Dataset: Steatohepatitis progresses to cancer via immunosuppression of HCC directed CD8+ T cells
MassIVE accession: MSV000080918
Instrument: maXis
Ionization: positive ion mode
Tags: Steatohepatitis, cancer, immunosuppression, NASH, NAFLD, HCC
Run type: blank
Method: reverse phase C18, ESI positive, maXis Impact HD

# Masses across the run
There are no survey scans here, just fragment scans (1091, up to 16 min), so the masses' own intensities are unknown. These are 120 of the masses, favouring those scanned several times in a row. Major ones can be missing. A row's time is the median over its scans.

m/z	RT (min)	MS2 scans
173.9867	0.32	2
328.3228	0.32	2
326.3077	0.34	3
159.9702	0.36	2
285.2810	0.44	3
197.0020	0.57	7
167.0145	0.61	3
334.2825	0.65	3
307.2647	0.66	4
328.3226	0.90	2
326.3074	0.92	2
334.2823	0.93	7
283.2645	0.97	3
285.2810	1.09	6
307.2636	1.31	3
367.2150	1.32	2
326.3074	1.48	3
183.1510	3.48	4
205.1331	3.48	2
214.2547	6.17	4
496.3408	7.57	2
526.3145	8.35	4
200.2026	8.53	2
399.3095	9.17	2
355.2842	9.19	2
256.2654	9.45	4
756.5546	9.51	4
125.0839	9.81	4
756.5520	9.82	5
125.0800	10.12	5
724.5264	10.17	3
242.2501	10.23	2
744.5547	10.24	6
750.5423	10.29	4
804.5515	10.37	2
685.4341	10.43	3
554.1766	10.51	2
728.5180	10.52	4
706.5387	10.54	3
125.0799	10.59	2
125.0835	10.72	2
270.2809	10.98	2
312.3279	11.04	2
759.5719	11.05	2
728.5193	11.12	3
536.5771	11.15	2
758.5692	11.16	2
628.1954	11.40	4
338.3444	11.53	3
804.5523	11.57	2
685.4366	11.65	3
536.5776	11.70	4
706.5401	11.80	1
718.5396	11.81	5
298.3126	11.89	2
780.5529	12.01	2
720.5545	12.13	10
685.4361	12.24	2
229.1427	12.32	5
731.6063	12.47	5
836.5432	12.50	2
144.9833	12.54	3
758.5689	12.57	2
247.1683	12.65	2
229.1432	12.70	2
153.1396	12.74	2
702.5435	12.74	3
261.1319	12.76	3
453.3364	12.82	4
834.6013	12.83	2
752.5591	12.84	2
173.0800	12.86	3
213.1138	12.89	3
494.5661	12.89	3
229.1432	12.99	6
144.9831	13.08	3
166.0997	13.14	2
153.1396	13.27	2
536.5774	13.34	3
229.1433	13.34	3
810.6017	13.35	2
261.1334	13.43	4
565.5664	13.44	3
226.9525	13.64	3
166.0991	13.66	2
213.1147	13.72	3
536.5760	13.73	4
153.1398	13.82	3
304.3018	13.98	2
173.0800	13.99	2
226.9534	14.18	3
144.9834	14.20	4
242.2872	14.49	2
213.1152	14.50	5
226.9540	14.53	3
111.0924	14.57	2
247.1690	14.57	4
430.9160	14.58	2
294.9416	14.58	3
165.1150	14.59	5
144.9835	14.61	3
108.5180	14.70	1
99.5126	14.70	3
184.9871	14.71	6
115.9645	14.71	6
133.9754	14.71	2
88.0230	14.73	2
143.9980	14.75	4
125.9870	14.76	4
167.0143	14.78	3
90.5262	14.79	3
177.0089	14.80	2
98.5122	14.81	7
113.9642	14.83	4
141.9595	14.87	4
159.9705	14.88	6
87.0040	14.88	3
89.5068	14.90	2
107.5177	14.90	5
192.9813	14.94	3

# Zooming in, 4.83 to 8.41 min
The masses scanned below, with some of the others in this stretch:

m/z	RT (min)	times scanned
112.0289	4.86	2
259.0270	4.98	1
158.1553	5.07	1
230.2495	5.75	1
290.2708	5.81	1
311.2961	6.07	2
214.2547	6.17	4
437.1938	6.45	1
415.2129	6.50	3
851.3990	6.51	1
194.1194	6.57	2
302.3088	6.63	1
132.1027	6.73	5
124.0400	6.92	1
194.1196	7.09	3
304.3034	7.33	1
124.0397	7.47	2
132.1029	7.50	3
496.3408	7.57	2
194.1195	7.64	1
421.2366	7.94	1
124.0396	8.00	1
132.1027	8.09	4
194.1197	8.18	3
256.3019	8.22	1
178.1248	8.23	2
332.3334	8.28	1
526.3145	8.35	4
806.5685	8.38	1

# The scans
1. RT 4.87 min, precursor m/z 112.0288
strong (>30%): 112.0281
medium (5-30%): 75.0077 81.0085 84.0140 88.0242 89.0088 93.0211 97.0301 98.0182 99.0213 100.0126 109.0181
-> Formula: undetermined. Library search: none.

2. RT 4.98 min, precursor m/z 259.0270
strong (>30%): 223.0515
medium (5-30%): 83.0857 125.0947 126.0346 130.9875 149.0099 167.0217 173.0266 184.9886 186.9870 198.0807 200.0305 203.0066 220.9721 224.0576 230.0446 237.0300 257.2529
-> Precursor loses HCl to 223.0515, C3H2O3 to 173.0266. Candidate ion formulas, none certain: C13H8ClN2O2+ 0.13. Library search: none.

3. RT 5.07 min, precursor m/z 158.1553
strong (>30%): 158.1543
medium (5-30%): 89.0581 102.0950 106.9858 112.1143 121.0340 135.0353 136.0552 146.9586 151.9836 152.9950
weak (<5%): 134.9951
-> Best ion formula, uncertain: C9H20NO+. This scan alone may not settle the call.

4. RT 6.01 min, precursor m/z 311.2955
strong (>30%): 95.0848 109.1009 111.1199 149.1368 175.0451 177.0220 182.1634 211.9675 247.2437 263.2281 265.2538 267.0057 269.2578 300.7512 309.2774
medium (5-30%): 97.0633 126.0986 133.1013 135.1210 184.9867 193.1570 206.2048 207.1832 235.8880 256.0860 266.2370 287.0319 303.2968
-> Precursor loses C2H7N to 266.2370, C2H6O to 265.2538. Formula: undetermined. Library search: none.

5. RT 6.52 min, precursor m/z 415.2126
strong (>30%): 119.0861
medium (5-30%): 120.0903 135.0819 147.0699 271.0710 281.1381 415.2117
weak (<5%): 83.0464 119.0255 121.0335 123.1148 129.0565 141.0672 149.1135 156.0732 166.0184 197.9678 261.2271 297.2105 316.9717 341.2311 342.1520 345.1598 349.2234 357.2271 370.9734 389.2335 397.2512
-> Likely formula C24H30O6 ([M+H]+, ion C24H31O6+).
Assigned peaks:
415.2117 = C24H31O6+ precursor
281.1381 = C15H21O5+
135.0819 = C9H11O+
119.0861 = C9H11+

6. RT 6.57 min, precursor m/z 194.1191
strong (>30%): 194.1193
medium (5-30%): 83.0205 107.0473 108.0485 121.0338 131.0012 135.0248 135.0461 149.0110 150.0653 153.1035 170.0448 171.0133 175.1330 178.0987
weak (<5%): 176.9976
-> Best ion formula, uncertain: C11H16NO2+. This scan alone may not settle the call.

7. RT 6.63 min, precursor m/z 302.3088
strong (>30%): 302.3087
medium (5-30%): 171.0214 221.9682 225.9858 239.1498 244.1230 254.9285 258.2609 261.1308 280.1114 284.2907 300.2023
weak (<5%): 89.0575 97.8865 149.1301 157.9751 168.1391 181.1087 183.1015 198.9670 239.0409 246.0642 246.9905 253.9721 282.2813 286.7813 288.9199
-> Best ion formula, uncertain: C18H40NO2+. This scan alone may not settle the call.

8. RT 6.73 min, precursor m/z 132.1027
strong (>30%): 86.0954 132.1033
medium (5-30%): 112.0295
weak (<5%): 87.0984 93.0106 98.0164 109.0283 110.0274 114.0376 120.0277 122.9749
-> [M+H]+ of C6H13NO2; a weak lead is Leucine, CC(C)CC(N)C(=O)O or something close to it. This scan alone may not settle the call.
Assigned peaks:
132.1033 = C6H14NO2+ precursor
86.0954 = C5H12N+

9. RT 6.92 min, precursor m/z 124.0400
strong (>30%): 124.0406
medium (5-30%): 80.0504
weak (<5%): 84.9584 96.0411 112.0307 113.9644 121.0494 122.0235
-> Likely formula C6H5NO2 ([M+H]+, ion C6H6NO2+).

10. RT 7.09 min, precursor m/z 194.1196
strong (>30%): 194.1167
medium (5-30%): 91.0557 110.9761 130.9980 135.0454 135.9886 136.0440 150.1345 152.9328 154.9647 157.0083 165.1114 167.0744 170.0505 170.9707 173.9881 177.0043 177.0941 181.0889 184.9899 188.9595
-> Best ion formula, uncertain: C11H16NO2+. This scan alone may not settle the call.

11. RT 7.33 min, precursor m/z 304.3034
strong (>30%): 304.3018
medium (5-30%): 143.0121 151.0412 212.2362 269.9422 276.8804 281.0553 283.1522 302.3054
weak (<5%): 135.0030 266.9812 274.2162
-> Best ion formula, uncertain: C21H38N+. This scan alone may not settle the call.

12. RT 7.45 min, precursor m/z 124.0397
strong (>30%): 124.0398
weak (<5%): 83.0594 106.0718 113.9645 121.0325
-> Best ion formula, uncertain: C6H6NO2+. This scan alone may not settle the call.

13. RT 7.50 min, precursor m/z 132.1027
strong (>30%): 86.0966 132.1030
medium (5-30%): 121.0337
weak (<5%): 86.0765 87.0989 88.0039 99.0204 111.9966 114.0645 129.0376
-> Likely formula C6H13NO2 ([M+H]+, ion C6H14NO2+). Class: Carboxylic acids and derivatives. This scan alone may not settle the call.
Structure candidates for C6H13NO2 [M+H]+, most likely first:
2-(propylamino)propanoic acid, CCCNC(C)C(=O)O: 9%
Leucine, CC(C)CC(N)C(=O)O: 8%
other: 83%
Assigned peaks:
132.1030 = C6H14NO2+ precursor
86.0966 = C5H12N+

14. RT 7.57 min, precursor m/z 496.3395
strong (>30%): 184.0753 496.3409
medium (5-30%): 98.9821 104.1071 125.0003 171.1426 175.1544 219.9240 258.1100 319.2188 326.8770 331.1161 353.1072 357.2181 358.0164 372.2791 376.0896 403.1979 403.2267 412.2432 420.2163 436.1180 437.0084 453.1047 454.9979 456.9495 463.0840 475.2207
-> [M+H]+ of LPC 16:0, C24H50NO7P (rule-based lipid annotation).
Assigned peaks:
496.3409 = C24H51NO7P+ precursor
412.2432 = C18H39NO7P+
125.0003 = C2H6O4P+
104.1071 = C5H14NO+

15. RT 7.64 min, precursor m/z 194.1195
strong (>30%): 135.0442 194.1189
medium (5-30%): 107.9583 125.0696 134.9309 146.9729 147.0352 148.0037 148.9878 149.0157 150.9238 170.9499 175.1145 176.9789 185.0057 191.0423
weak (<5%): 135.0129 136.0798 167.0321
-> Ion formula C11H16NO2+; adduct and structure open. This scan alone may not settle the call.

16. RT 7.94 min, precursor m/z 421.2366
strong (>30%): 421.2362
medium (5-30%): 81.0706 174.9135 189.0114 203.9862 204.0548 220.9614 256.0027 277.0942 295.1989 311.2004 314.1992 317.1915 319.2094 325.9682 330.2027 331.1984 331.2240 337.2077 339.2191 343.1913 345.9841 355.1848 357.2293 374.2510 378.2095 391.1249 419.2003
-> Best ion formula, uncertain: C18H39NaO7P+. This scan alone may not settle the call.

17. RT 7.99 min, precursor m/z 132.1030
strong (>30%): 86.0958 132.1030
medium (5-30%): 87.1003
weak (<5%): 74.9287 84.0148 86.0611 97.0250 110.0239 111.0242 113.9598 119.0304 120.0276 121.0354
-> Likely formula C6H13NO2 ([M+H]+, ion C6H14NO2+). Class: Carboxylic acids and derivatives. This scan alone may not settle the call.
Structure candidates for C6H13NO2 [M+H]+, most likely first:
Leucine, CC(C)CC(N)C(=O)O: 31%
other: 69%
Assigned peaks:
132.1030 = C6H14NO2+ precursor
86.0958 = C5H12N+

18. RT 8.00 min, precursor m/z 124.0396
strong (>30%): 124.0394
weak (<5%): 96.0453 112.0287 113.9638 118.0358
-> Best ion formula, uncertain: C6H6NO2+.

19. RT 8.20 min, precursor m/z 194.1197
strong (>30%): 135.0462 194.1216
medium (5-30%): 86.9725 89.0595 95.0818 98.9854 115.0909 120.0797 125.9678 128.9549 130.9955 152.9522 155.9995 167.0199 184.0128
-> Precursor loses C3H9N to 135.0462. Low-mass fragments fit 89.0595 C4H9O2+. Possible markers: 89.0595 (polyethylene glycol unit). Formula: undetermined. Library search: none.

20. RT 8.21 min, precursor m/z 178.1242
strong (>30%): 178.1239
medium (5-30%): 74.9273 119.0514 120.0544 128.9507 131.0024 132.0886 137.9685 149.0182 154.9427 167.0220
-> Ion formula C11H16NO+; adduct and structure open. This scan alone may not settle the call. Much of the strong signal is not assigned to this ion.

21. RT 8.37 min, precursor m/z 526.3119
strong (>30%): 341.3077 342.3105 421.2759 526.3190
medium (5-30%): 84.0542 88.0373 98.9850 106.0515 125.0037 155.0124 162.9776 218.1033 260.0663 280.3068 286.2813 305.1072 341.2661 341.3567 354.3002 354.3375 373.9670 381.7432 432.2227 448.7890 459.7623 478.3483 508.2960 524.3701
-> Probably LPS 18:0, C24H48NO9P, as [M+H]+.
Assigned peaks:
526.3190 = C24H49NO9P+ precursor
354.3375 = C22H44NO2+
354.3002 = C21H40NO3+
341.3077 = C21H41O3+
341.2661 = C20H37O4+
260.0663 = C10H15NO5P+
218.1033 = C9H16NO5+
162.9776 = C4H4O5P+
106.0515 = C3H8NO3+
98.9850 = H4O4P+

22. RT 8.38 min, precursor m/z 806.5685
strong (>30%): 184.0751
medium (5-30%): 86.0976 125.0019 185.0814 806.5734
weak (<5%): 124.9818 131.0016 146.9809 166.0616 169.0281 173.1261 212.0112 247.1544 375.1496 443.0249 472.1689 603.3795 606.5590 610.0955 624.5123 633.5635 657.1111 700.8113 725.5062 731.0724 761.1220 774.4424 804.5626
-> Likely formula C46H80NO8P ([M+H]+, ion C46H81NO8P+).
Assigned peaks:
806.5734 = C46H81NO8P+ precursor
86.0976 = C5H12N+

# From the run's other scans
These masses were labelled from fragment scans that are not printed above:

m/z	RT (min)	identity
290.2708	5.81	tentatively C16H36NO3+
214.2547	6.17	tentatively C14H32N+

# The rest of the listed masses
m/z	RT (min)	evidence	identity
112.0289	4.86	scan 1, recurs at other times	unknown (perhaps background, or a peak's tail)
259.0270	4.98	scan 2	unknown
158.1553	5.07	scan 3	tentatively C9H20NO+
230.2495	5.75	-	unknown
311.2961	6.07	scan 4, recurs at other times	unknown (perhaps background, or a peak's tail)
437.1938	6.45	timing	probably [M+Na]+ of the molecule that gives 415.2129 (C24H30O6)
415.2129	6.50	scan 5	probably C24H30O6 [M+H]+
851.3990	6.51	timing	probably [2M+Na]+ of the molecule that gives 415.2129 (C24H30O6)
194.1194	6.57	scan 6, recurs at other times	tentatively C11H16NO2+ (perhaps background, or a peak's tail)
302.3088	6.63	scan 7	tentatively C18H40NO2+
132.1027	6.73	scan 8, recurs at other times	tentatively Leucine or an isomer, C6H13NO2 [M+H]+ (perhaps background, or a peak's tail)
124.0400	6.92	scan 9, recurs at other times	probably C6H5NO2 [M+H]+ (perhaps background, or a peak's tail)
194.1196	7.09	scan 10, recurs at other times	tentatively C11H16NO2+ (perhaps background, or a peak's tail)
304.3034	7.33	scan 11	tentatively C21H38N+
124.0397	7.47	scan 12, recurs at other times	tentatively C6H6NO2+ (perhaps background, or a peak's tail)
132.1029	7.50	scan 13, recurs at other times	probably C6H13NO2 [M+H]+ (perhaps background, or a peak's tail)
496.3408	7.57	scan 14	LPC 16:0, C24H50NO7P [M+H]+
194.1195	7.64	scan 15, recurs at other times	probably C11H16NO2+ (perhaps background, or a peak's tail)
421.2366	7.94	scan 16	tentatively C18H39NaO7P+
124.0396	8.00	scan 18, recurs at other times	tentatively C6H6NO2+ (perhaps background, or a peak's tail)
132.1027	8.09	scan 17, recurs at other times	probably C6H13NO2 [M+H]+ (perhaps background, or a peak's tail)
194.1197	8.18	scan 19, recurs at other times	unknown (perhaps background, or a peak's tail)
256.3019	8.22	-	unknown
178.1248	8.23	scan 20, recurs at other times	probably C11H16NO+ (the spectrum may be mixed) (perhaps background, or a peak's tail)
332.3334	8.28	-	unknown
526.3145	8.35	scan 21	likely LPS 18:0, C24H48NO9P [M+H]+
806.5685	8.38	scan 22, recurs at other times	probably C46H80NO8P [M+H]+ (perhaps background, or a peak's tail)

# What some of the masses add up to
- At 6.50 min, 3 masses probably come from one molecule, C24H30O6: 415.2129 [M+H]+, 437.1938 [M+Na]+ and 851.3990 [2M+Na]+.